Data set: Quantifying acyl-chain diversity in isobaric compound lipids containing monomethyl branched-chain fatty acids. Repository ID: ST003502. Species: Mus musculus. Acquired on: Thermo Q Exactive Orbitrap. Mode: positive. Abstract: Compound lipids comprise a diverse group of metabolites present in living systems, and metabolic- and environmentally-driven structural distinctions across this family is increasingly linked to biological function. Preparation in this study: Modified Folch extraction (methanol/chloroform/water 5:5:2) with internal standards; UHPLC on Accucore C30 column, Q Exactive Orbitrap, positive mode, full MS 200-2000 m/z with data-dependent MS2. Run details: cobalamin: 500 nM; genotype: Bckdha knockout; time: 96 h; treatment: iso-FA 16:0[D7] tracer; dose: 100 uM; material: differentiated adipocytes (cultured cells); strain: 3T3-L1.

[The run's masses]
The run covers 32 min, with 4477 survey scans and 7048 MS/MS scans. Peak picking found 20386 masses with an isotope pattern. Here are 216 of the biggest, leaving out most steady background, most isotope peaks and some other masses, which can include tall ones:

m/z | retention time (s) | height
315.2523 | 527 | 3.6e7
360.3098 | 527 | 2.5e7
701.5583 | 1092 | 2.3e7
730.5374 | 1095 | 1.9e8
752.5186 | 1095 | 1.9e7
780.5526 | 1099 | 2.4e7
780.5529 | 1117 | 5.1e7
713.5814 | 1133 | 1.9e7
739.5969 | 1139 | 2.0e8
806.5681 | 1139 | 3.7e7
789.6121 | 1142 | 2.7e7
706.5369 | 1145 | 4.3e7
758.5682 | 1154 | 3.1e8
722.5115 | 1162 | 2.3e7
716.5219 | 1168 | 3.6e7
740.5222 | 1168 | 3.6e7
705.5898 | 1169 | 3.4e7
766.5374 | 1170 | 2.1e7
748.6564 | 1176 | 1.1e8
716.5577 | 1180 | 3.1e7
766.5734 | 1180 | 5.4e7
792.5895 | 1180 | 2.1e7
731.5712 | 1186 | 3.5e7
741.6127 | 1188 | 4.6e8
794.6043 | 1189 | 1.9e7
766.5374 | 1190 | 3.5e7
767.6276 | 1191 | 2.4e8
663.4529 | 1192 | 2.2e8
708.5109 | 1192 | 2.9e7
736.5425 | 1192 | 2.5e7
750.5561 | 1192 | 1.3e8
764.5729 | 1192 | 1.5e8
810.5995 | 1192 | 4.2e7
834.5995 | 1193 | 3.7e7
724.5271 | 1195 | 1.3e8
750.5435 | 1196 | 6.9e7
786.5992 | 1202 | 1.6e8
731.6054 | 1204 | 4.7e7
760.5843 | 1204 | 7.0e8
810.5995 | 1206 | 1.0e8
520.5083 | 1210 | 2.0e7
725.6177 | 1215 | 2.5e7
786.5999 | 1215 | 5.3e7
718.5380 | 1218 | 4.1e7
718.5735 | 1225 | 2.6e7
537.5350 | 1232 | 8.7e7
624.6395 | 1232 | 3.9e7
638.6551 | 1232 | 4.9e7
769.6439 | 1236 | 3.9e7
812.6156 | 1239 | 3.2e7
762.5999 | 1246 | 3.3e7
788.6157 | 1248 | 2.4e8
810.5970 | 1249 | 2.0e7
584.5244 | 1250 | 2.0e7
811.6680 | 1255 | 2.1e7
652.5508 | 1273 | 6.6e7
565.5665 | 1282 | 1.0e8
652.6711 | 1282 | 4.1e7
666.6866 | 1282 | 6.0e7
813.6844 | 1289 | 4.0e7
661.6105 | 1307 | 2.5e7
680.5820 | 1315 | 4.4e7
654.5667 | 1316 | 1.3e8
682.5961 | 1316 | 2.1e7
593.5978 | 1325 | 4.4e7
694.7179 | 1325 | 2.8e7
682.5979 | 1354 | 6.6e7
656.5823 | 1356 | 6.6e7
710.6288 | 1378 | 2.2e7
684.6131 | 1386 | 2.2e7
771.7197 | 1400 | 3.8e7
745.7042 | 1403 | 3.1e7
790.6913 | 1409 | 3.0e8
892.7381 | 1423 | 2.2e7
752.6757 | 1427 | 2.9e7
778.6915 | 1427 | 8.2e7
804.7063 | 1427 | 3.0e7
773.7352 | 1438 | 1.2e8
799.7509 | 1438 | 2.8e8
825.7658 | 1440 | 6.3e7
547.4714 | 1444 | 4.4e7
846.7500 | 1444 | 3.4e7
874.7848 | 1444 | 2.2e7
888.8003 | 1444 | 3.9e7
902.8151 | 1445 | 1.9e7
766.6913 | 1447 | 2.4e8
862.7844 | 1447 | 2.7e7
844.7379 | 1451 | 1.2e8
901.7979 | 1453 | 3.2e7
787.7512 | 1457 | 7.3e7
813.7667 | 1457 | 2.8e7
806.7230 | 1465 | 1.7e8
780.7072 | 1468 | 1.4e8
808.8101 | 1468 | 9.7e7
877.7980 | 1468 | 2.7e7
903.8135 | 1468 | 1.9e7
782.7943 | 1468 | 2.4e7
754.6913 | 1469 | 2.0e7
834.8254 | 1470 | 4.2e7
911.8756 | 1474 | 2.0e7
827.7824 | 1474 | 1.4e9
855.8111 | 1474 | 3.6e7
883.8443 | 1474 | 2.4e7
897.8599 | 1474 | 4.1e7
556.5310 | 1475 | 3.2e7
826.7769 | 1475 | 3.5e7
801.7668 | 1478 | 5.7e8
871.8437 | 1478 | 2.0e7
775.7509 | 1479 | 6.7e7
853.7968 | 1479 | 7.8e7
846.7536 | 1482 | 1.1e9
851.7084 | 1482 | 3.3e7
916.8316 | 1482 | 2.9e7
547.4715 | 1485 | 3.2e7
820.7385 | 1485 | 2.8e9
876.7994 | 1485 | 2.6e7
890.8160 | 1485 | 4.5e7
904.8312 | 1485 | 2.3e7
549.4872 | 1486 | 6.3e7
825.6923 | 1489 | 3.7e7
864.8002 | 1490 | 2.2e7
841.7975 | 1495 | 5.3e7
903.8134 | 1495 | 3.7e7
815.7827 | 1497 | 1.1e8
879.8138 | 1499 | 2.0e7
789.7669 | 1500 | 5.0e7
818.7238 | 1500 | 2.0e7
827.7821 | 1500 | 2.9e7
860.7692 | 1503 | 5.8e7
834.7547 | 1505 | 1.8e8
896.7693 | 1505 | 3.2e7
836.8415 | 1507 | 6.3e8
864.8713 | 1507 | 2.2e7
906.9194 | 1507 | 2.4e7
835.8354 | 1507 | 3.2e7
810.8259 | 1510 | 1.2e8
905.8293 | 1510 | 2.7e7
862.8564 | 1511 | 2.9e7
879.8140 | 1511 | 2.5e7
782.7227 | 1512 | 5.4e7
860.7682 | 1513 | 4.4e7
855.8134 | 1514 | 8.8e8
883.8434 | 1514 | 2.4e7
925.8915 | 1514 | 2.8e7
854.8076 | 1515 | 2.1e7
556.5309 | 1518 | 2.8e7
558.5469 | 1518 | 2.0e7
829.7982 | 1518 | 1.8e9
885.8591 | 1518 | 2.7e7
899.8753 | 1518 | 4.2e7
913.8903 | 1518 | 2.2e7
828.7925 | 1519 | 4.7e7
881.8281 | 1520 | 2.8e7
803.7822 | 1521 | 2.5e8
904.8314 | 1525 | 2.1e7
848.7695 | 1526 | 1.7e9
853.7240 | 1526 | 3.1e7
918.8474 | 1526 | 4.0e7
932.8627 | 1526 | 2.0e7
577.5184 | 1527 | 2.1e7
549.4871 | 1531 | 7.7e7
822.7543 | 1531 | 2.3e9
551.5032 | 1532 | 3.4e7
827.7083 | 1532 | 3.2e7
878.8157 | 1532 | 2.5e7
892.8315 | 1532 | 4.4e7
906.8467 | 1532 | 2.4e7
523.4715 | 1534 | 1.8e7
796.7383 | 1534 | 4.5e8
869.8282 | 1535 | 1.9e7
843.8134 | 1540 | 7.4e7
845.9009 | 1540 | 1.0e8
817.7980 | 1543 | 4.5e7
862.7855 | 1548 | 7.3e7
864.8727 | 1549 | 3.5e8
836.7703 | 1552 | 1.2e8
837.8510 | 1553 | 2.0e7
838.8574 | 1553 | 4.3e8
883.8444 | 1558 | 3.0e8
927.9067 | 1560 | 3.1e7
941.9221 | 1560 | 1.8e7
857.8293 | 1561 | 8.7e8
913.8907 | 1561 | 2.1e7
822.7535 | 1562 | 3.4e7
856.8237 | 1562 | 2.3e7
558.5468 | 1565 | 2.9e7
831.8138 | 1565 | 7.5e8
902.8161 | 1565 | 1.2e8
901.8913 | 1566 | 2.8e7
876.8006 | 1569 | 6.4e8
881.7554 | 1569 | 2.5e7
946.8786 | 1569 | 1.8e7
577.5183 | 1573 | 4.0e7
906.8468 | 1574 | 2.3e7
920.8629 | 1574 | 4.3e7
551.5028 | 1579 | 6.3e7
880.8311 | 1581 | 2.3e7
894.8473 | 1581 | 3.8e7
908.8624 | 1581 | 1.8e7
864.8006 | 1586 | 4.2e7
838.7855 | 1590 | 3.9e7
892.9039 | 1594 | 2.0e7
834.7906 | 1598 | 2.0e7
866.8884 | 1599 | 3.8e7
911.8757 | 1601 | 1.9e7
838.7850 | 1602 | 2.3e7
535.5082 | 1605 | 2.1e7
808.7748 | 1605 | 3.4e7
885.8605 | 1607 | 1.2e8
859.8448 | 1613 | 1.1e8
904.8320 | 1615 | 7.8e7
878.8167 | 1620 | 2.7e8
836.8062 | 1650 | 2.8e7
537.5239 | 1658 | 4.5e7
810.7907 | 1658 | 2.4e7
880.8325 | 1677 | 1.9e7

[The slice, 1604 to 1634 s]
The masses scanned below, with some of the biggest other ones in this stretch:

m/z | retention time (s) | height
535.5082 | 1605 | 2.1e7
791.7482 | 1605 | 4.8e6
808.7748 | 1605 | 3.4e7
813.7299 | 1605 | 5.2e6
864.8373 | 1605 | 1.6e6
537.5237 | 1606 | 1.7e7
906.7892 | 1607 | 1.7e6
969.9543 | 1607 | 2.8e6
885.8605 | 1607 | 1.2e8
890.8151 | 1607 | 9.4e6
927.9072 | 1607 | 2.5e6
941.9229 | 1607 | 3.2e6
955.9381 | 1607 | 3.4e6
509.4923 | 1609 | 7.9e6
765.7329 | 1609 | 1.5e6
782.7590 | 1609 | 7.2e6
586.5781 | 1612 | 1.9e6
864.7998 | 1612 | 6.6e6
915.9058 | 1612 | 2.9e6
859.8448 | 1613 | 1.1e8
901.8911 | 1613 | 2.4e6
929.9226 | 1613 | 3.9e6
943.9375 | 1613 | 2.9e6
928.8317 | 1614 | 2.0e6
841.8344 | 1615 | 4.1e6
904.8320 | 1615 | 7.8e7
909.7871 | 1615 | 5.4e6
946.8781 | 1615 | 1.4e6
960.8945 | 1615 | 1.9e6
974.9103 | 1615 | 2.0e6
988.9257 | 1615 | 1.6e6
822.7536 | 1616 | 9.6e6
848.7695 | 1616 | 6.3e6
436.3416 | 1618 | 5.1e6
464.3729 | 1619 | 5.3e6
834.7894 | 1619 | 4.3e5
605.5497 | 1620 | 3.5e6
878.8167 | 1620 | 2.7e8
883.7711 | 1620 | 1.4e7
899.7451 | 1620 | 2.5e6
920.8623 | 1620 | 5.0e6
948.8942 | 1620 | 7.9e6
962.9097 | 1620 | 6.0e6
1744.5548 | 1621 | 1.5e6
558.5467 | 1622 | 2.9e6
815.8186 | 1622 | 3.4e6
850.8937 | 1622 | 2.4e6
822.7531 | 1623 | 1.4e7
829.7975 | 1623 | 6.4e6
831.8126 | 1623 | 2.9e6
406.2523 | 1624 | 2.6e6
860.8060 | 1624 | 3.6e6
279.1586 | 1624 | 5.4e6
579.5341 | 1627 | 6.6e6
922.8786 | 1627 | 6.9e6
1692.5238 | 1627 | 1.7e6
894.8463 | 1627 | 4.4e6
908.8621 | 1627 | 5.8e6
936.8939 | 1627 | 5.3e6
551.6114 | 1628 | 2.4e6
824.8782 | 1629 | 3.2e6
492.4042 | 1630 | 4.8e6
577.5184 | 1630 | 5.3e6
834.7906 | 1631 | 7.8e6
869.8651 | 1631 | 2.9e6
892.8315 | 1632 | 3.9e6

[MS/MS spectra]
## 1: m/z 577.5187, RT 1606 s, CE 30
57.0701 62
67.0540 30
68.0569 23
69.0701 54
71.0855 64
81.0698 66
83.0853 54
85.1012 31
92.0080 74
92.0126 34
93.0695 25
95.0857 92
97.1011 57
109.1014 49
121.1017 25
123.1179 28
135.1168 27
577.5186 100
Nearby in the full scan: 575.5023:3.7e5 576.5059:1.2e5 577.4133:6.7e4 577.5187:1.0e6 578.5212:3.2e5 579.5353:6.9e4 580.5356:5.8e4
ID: Ion formula probably C37H69O4+.
Fragment ions: 577.5186 precursor; 135.1168 C10H15+; 121.1017 C9H13+; 109.1014 C8H13+; 97.1011 C7H13+; 95.0857 C7H11+; 93.0695 C7H9+; 85.1012 C6H13+; 83.0853 C6H11+; 81.0698 C6H9+; 71.0855 C5H11+; 69.0701 C5H9+; 67.0540 C5H7+; 57.0701 C4H9+

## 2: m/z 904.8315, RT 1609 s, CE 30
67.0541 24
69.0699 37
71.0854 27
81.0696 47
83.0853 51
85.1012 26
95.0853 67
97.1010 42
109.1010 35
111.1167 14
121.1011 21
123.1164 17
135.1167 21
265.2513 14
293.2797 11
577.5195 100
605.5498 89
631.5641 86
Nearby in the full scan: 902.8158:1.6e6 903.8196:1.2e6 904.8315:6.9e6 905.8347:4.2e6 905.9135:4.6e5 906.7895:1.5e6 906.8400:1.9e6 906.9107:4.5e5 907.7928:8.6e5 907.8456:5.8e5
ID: triacylglycerol; TG 54:2; C57H106O6; [M+NH4]+.
Fragment ions: 631.5641 C41H75O4+; 605.5498 C39H73O4+; 577.5195 C37H69O4+; 265.2513 C18H33O+; 135.1167 C10H15+; 123.1164 C9H15+; 121.1011 C9H13+; 111.1167 C8H15+; 109.1010 C8H13+; 97.1010 C7H13+; 95.0853 C7H11+; 85.1012 C6H13+; 83.0853 C6H11+; 81.0696 C6H9+; 71.0854 C5H11+; 69.0699 C5H9+; 67.0541 C5H7+

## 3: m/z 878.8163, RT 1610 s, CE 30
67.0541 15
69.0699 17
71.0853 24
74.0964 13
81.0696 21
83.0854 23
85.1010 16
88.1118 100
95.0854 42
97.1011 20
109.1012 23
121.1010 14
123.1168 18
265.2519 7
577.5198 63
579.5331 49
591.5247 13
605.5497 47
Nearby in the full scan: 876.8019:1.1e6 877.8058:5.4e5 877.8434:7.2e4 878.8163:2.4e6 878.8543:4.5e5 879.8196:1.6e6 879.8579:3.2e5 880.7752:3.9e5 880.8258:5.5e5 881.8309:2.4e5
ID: Ion formula C55H108NO6+; adduct and structure open. Likely class: Glycerolipids.
Fragment ions: 605.5497 C39H73O4+; 579.5331 C37H71O4+; 577.5198 C37H69O4+; 265.2519 C18H33O+; 123.1168 C9H15+; 121.1010 C9H13+; 109.1012 C8H13+; 97.1011 C7H13+; 95.0854 C7H11+; 85.1010 C6H13+; 83.0854 C6H11+; 81.0696 C6H9+; 71.0853 C5H11+; 69.0699 C5H9+; 67.0541 C5H7+

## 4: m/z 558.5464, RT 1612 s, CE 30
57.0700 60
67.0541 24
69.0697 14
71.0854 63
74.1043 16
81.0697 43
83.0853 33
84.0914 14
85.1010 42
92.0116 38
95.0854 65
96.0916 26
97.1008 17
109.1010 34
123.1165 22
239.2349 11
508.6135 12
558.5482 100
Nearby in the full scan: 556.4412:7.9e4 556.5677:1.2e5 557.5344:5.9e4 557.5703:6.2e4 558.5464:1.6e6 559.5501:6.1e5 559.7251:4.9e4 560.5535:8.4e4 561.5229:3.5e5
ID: Tentative formulas, best first: C34H72NO4+ 0.22. By mass alone: 123.1165 C9H15+, 109.1010 C8H13+, 97.1008 C7H13+, 95.0854 C7H11+, 85.1010 C6H13+, 83.0853 C6H11+, 81.0697 C6H9+, 71.0854 C5H11+, 69.0697 C5H9+, 67.0541 C5H7+, 57.0700 C4H9+.

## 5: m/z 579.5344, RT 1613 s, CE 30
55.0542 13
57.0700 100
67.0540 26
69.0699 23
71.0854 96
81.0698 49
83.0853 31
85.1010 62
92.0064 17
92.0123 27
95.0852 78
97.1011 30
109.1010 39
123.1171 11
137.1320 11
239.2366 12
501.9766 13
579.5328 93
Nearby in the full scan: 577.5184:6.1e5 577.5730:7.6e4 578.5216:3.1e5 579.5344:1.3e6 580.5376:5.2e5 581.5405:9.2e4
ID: Ion formula C37H71O4+; adduct and structure open.
Fragment ions: 579.5328 precursor; 239.2366 C16H31O+; 137.1320 C10H17+; 123.1171 C9H15+; 109.1010 C8H13+; 97.1011 C7H13+; 95.0852 C7H11+; 85.1010 C6H13+; 83.0853 C6H11+; 81.0698 C6H9+; 71.0854 C5H11+; 69.0699 C5H9+; 67.0540 C5H7+; 57.0700 C4H9+; 55.0542 C4H7+

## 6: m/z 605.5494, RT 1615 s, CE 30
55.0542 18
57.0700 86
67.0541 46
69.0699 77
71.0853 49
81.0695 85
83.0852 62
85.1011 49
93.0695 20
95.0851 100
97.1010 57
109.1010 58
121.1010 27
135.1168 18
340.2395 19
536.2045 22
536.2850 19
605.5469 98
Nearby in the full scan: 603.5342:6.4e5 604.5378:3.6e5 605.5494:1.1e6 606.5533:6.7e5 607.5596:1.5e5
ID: Appears at about the same time as scan 3, whose fragments include this mass, so it may be a piece broken off in the ion source. Without that clue: C39H73O4+; most likely C39H74O5 as [M+H-H2O]+. No structure assigned.
Fragment ions: 605.5469 precursor; 135.1168 C10H15+; 121.1010 C9H13+; 109.1010 C8H13+; 97.1010 C7H13+; 95.0851 C7H11+; 93.0695 C7H9+; 85.1011 C6H13+; 83.0852 C6H11+; 81.0695 C6H9+; 71.0853 C5H11+; 69.0699 C5H9+; 67.0541 C5H7+; 57.0700 C4H9+; 55.0542 C4H7+

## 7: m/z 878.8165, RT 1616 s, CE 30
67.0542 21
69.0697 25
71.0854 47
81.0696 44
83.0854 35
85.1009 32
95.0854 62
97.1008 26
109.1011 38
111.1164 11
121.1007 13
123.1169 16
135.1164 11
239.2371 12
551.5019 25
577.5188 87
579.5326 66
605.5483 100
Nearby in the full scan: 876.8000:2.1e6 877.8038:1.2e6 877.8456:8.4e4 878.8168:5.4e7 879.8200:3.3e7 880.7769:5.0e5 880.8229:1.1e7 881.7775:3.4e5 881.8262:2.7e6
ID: Level 3: TG 52:1 | C55H104O6 | [M+NH4]+.
Fragment ions: 605.5483 C39H73O4+; 579.5326 C37H71O4+; 577.5188 C37H69O4+; 551.5019 C35H67O4+; 239.2371 C16H31O+; 135.1164 C10H15+; 123.1169 C9H15+; 121.1007 C9H13+; 111.1164 C8H15+; 109.1011 C8H13+; 97.1008 C7H13+; 95.0854 C7H11+; 85.1009 C6H13+; 83.0854 C6H11+; 81.0696 C6H9+; 71.0854 C5H11+; 69.0697 C5H9+; 67.0542 C5H7+

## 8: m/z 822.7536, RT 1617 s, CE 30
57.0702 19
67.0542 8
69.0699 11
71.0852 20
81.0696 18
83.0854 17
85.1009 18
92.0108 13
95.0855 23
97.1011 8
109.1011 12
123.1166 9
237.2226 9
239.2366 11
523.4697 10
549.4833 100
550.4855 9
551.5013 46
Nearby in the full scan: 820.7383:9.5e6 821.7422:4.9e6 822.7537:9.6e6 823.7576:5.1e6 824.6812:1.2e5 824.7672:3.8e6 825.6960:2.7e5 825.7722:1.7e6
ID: [M+NH4]+ of TG 48:1, C51H96O6 (rule-based lipid annotation).
Fragment ions: 551.5013 C35H67O4+; 523.4697 C33H63O4+; 239.2366 C16H31O+; 123.1166 C9H15+; 109.1011 C8H13+; 97.1011 C7H13+; 95.0855 C7H11+; 85.1009 C6H13+; 83.0854 C6H11+; 81.0696 C6H9+; 71.0852 C5H11+; 69.0699 C5H9+; 67.0542 C5H7+; 57.0702 C4H9+

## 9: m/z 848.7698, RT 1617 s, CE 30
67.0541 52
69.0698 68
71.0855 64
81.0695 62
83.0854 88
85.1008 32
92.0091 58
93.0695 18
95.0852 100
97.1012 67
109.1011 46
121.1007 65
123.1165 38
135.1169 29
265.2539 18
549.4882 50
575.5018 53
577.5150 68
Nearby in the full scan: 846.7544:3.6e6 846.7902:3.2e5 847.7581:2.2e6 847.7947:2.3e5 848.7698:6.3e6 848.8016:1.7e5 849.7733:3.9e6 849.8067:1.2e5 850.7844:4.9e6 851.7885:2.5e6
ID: triacylglycerol; TG 50:2; C53H98O6; [M+NH4]+.
Fragment ions: 575.5018 C37H67O4+; 549.4882 C35H65O4+; 135.1169 C10H15+; 123.1165 C9H15+; 121.1007 C9H13+; 109.1011 C8H13+; 97.1012 C7H13+; 95.0852 C7H11+; 93.0695 C7H9+; 85.1008 C6H13+; 83.0854 C6H11+; 81.0695 C6H9+; 71.0855 C5H11+; 69.0698 C5H9+; 67.0541 C5H7+

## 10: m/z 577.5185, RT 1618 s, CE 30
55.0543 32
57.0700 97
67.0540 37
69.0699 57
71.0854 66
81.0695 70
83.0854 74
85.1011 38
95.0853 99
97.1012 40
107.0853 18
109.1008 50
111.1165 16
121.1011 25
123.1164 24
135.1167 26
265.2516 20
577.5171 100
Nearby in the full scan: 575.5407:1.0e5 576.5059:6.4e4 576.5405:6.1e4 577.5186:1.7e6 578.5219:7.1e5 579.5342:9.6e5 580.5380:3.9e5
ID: Ion formula C37H69O4+; adduct and structure open. Likely class: Glycerolipids.
Fragment ions: 577.5171 precursor; 265.2516 C18H33O+; 135.1167 C10H15+; 123.1164 C9H15+; 121.1011 C9H13+; 111.1165 C8H15+; 109.1008 C8H13+; 107.0853 C8H11+; 97.1012 C7H13+; 95.0853 C7H11+; 85.1011 C6H13+; 83.0854 C6H11+; 81.0695 C6H9+; 71.0854 C5H11+; 69.0699 C5H9+; 67.0540 C5H7+; 57.0700 C4H9+; 55.0543 C4H7+

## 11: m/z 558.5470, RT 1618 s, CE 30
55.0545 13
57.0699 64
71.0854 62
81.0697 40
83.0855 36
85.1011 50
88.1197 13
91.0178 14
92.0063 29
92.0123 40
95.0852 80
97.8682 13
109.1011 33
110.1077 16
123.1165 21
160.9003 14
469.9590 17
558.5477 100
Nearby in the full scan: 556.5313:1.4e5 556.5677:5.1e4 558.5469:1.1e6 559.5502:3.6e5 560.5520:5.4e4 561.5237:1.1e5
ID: Tentative formulas, best first: C34H72NO4+ 0.45. By mass alone: 123.1165 C9H15+, 109.1011 C8H13+, 95.0852 C7H11+, 85.1011 C6H13+, 83.0855 C6H11+, 81.0697 C6H9+, 71.0854 C5H11+, 57.0699 C4H9+, 55.0545 C4H7+.

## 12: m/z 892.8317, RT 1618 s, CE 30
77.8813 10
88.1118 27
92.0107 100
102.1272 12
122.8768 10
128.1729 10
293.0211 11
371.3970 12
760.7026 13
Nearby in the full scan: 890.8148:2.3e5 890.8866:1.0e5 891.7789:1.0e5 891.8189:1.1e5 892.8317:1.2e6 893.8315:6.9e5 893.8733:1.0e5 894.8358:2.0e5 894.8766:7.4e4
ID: Ion formula probably C56H110NO6+.

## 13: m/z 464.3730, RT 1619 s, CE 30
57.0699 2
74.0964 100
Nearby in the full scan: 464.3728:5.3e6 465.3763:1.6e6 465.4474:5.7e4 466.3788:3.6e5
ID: Ion formula probably C28H50NO4+.
Fragment ions: 74.0964 C4H12N+

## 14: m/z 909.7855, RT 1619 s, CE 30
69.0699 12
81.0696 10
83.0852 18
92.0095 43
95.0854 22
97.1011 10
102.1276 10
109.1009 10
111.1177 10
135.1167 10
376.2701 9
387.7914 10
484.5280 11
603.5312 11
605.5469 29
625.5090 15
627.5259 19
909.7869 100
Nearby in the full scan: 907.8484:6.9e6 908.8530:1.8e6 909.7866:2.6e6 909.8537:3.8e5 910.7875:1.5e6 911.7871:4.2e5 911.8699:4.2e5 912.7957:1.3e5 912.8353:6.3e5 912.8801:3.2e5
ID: Elutes with scan 2, and together they fit one molecule, C57H106O6, as [M+NH4]+ there and [M+Na]+ here. The ion is then C57H106NaO6+.
Fragment ions: 909.7869 precursor; 135.1167 C10H15+; 109.1009 C8H13+; 97.1011 C7H13+; 95.0854 C7H11+; 83.0852 C6H11+; 81.0696 C6H9+; 69.0699 C5H9+

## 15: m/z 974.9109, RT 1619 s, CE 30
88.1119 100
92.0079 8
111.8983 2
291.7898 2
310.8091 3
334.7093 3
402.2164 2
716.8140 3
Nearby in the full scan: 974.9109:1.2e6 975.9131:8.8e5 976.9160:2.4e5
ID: Ion formula probably C62H120NO6+. Likely class: Glycerolipids.

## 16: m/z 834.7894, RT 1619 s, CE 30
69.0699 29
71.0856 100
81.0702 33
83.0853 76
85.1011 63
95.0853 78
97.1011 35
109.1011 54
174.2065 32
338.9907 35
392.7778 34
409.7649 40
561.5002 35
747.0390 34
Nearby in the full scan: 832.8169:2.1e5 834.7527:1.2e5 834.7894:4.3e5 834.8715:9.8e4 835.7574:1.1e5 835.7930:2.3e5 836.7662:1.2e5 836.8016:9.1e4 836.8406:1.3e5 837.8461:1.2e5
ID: C53H104NO5+; most likely C53H100O5 as [M+NH4]+. No structure assigned. Likely class: Glycerolipids.
Fragment ions: 109.1011 C8H13+; 97.1011 C7H13+; 95.0853 C7H11+; 85.1011 C6H13+; 83.0853 C6H11+; 81.0702 C6H9+; 71.0856 C5H11+; 69.0699 C5H9+

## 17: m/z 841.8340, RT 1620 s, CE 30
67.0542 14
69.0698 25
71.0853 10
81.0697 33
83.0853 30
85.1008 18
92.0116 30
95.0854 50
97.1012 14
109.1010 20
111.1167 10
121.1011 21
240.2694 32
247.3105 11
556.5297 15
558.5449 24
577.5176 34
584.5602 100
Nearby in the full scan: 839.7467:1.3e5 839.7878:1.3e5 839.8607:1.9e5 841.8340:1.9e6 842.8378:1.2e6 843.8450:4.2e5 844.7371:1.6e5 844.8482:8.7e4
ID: By mass alone: 121.1011 C9H13+, 111.1167 C8H15+, 109.1010 C8H13+, 97.1012 C7H13+, 95.0854 C7H11+, 85.1008 C6H13+, 83.0853 C6H11+, 81.0697 C6H9+, 71.0853 C5H11+, 69.0698 C5H9+, 67.0542 C5H7+.

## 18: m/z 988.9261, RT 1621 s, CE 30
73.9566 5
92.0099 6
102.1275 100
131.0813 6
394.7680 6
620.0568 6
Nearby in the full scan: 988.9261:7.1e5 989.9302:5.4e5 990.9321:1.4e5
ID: Ion formula probably C63H122NO6+. Likely class: Glycerolipids.

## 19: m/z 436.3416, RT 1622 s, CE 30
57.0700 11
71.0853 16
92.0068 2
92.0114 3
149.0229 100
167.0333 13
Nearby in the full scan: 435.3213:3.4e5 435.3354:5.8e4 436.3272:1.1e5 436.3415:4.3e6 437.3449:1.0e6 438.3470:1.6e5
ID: C26H46NO4+; most likely C26H42O4 as [M+NH4]+. No structure assigned. Likely class: Benzene and substituted derivatives.
Ranked candidates for C26H42O4 [M+NH4]+: Dinonyl phthalate, CCCCCCCCCOC(=O)c1ccccc1C(=O)OCCCCCCCCC, p=11%; Octyl decyl phthalate, CCCCCCCCCCOC(=O)c1ccccc1C(=O)OCCCCCCCC, p=5%; 1-O-heptyl 2-O-undecyl benzene-1,2-dicarboxylate, CCCCCCCCCCCOC(=O)c1ccccc1C(=O)OCCCCCCC, p=4%; bis(2-ethylheptyl) benzene-1,2-dicarboxylate, CCCCCC(CC)COC(=O)c1ccccc1C(=O)OCC(CC)CCCCC, p=3%; not listed, p=77%
Fragment ions: 167.0333 C8H7O4+; 149.0229 C8H5O3+; 71.0853 C5H11+; 57.0700 C4H9+

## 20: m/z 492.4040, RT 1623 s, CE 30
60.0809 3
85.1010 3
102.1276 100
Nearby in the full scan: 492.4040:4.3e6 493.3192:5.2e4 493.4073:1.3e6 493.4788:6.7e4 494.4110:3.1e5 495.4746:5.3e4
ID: Ion formula probably C30H54NO4+.

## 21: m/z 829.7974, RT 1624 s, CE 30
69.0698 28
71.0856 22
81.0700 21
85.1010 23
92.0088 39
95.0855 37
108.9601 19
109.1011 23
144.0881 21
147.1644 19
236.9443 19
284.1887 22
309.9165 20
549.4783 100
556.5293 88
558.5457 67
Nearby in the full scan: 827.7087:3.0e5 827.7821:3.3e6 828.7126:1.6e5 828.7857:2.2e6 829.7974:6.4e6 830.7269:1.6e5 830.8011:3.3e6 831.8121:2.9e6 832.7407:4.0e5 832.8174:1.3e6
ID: By mass alone: 109.1011 C8H13+, 95.0855 C7H11+, 85.1010 C6H13+, 81.0700 C6H9+, 71.0856 C5H11+, 69.0698 C5H9+.

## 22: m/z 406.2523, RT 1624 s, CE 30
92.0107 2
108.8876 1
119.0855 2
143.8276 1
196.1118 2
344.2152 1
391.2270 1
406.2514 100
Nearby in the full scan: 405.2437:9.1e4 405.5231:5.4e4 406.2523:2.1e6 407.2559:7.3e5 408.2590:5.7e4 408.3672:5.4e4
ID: [M+H]+ of C30H31N; best candidate, uncertain: diAMS, CC(C)(c1ccccc1)c1ccc(Nc2ccc(C(C)(C)c3ccccc3)cc2)cc1. Likely class: Benzene and substituted derivatives.
Ranked candidates for C30H31N [M+H]+: diAMS, CC(C)(c1ccccc1)c1ccc(Nc2ccc(C(C)(C)c3ccccc3)cc2)cc1, p=66%; not listed, p=34%
Fragment ions: 406.2514 precursor; 391.2270 C29H29N+•; 196.1118 C14H14N+; 119.0855 C9H11+

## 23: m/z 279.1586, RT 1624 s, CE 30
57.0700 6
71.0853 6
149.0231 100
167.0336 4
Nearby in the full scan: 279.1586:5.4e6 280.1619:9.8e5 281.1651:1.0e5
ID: [M+H]+ of C16H22O4; best candidate, uncertain: MEHP, CCCCC(CC)COC(=O)c1ccccc1C(=O)O. Likely class: Benzene and substituted derivatives.
Ranked candidates for C16H22O4 [M+H]+: MEHP, CCCCC(CC)COC(=O)c1ccccc1C(=O)O, p=67%; Octyl hydrogen phthalate, CCCCCCCCOC(=O)c1ccccc1C(=O)O, p=4%; not listed, p=29%
Fragment ions: 167.0336 C8H7O4+; 149.0231 C8H5O3+; 71.0853 C5H11+; 57.0700 C4H9+

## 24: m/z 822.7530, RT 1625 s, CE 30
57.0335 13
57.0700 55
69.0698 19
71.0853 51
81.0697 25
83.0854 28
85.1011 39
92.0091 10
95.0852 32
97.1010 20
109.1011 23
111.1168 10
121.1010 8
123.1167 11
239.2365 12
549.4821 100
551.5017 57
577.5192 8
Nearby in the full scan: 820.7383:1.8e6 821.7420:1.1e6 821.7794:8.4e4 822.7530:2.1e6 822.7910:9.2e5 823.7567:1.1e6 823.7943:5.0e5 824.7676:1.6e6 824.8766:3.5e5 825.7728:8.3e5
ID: Ion formula C51H100NO6+; adduct and structure open. Likely class: Glycerolipids.
Fragment ions: 577.5192 C37H69O4+; 551.5017 C35H67O4+; 239.2365 C16H31O+; 123.1167 C9H15+; 121.1010 C9H13+; 111.1168 C8H15+; 109.1011 C8H13+; 97.1010 C7H13+; 95.0852 C7H11+; 85.1011 C6H13+; 83.0854 C6H11+; 81.0697 C6H9+; 71.0853 C5H11+; 69.0698 C5H9+; 57.0700 C4H9+; 57.0335 C3H5O+

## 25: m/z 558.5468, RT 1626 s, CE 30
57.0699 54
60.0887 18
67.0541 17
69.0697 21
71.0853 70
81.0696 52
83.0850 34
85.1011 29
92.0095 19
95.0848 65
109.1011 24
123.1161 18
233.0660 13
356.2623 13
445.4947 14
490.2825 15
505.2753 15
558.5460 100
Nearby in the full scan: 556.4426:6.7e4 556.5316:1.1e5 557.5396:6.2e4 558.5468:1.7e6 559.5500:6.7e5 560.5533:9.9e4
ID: Tentative formulas, best first: C34H72NO4+ 0.37. By mass alone: 123.1161 C9H15+, 109.1011 C8H13+, 95.0848 C7H11+, 85.1011 C6H13+, 83.0850 C6H11+, 81.0696 C6H9+, 71.0853 C5H11+, 69.0697 C5H9+, 67.0541 C5H7+, 57.0699 C4H9+.

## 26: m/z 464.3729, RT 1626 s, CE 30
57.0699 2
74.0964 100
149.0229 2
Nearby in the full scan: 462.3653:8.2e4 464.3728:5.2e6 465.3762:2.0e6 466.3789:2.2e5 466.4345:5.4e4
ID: Ion formula probably C28H50NO4+.
Fragment ions: 74.0964 C4H12N+

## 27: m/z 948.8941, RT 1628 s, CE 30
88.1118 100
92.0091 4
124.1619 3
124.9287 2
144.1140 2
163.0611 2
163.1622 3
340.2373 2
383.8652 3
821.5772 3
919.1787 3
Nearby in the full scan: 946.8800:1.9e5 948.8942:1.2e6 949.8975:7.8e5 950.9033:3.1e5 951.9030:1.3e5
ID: Ion formula probably C60H118NO6+.

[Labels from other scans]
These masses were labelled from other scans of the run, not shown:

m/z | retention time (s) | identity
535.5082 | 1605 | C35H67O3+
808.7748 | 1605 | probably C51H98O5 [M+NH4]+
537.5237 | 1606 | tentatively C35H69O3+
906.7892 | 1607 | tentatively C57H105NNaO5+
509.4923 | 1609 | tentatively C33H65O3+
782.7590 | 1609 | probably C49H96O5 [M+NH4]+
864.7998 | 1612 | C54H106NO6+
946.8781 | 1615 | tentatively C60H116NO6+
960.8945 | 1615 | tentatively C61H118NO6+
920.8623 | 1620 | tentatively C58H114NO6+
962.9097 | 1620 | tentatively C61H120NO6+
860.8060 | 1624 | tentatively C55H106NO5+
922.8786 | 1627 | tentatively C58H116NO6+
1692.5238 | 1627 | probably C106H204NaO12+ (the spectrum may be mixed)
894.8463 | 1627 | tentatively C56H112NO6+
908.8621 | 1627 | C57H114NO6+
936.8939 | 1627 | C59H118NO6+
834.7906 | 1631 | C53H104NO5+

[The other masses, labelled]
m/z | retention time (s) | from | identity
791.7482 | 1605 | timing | probably [M+H]+ of the molecule that gives 808.7748 (C51H98O5)
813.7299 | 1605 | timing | probably [M+Na]+ of the molecule that gives 808.7748 (C51H98O5)
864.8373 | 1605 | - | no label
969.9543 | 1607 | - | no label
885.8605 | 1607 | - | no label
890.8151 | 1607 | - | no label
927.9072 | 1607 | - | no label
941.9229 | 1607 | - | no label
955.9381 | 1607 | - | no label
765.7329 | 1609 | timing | probably [M+H]+ of the molecule that gives 782.7590 (C49H96O5)
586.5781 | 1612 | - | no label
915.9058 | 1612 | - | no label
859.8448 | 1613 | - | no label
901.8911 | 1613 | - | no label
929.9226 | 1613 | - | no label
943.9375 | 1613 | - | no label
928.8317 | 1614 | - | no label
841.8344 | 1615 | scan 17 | no label
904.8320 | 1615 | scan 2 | TG 54:2, C57H106O6 [M+NH4]+
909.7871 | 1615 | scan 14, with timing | probably [M+Na]+ of the molecule that gives 904.8320 (TG 54:2)
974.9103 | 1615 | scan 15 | tentatively C62H120NO6+
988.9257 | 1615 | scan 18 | tentatively C63H122NO6+
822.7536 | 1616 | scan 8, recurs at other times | TG 48:1, C51H96O6 [M+NH4]+ (perhaps background, or a peak's tail)
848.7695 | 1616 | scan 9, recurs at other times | TG 50:2, C53H98O6 [M+NH4]+ (perhaps background, or a peak's tail)
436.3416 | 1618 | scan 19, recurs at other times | probably C26H42O4 [M+NH4]+ (perhaps background, or a peak's tail)
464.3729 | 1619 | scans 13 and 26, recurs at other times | tentatively C28H50NO4+ (perhaps background, or a peak's tail)
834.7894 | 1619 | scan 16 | probably C53H100O5 [M+NH4]+
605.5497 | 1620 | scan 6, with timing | C39H73O4+, probably an in-source fragment of the molecule that gives 878.8167 (TG 52:1)
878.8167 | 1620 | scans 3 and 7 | TG 52:1, C55H104O6 [M+NH4]+
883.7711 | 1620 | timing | probably [M+Na]+ of the molecule that gives 878.8167 (TG 52:1)
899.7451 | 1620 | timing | probably [M+K]+ of the molecule that gives 878.8167 (TG 52:1)
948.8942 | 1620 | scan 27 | tentatively C60H118NO6+
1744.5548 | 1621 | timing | probably [2M+Na]+ of the molecule that gives 878.8167 (TG 52:1)
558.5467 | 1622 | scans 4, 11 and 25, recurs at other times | no label (perhaps background, or a peak's tail)
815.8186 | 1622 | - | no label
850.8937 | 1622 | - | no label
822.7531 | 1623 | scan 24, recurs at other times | C51H100NO6+ (perhaps background, or a peak's tail)
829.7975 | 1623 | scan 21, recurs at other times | no label (perhaps background, or a peak's tail)
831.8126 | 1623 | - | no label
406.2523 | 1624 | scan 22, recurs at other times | tentatively diAMS, C30H31N [M+H]+, usually a lab contaminant (perhaps background, or a peak's tail)
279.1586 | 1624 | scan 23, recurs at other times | tentatively MEHP, C16H22O4 [M+H]+, usually a lab contaminant (perhaps background, or a peak's tail)
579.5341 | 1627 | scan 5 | C37H71O4+
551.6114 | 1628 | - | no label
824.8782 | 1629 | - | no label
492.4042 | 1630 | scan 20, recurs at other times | tentatively C30H54NO4+ (perhaps background, or a peak's tail)
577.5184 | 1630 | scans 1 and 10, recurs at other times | tentatively C37H69O4+ (perhaps background, or a peak's tail)
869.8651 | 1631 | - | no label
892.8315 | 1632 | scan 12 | tentatively C56H110NO6+

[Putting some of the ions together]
- At 1605 s, 3 masses probably come from one molecule, C51H98O5: 808.7748 [M+NH4]+, 791.7482 [M+H]+ and 813.7299 [M+Na]+.
- At 1609 s, 2 masses probably come from one molecule, C49H96O5: 782.7590 [M+NH4]+ and 765.7329 [M+H]+.
- At 1615 s, 2 masses probably come from one molecule, TG 54:2 (C57H106O6): 904.8320 [M+NH4]+ and 909.7871 [M+Na]+.
- At 1620 s, 5 masses probably come from one molecule, TG 52:1 (C55H104O6): 878.8167 [M+NH4]+, 883.7711 [M+Na]+, 899.7451 [M+K]+, 1744.5548 [2M+Na]+ and 605.5497 fragment.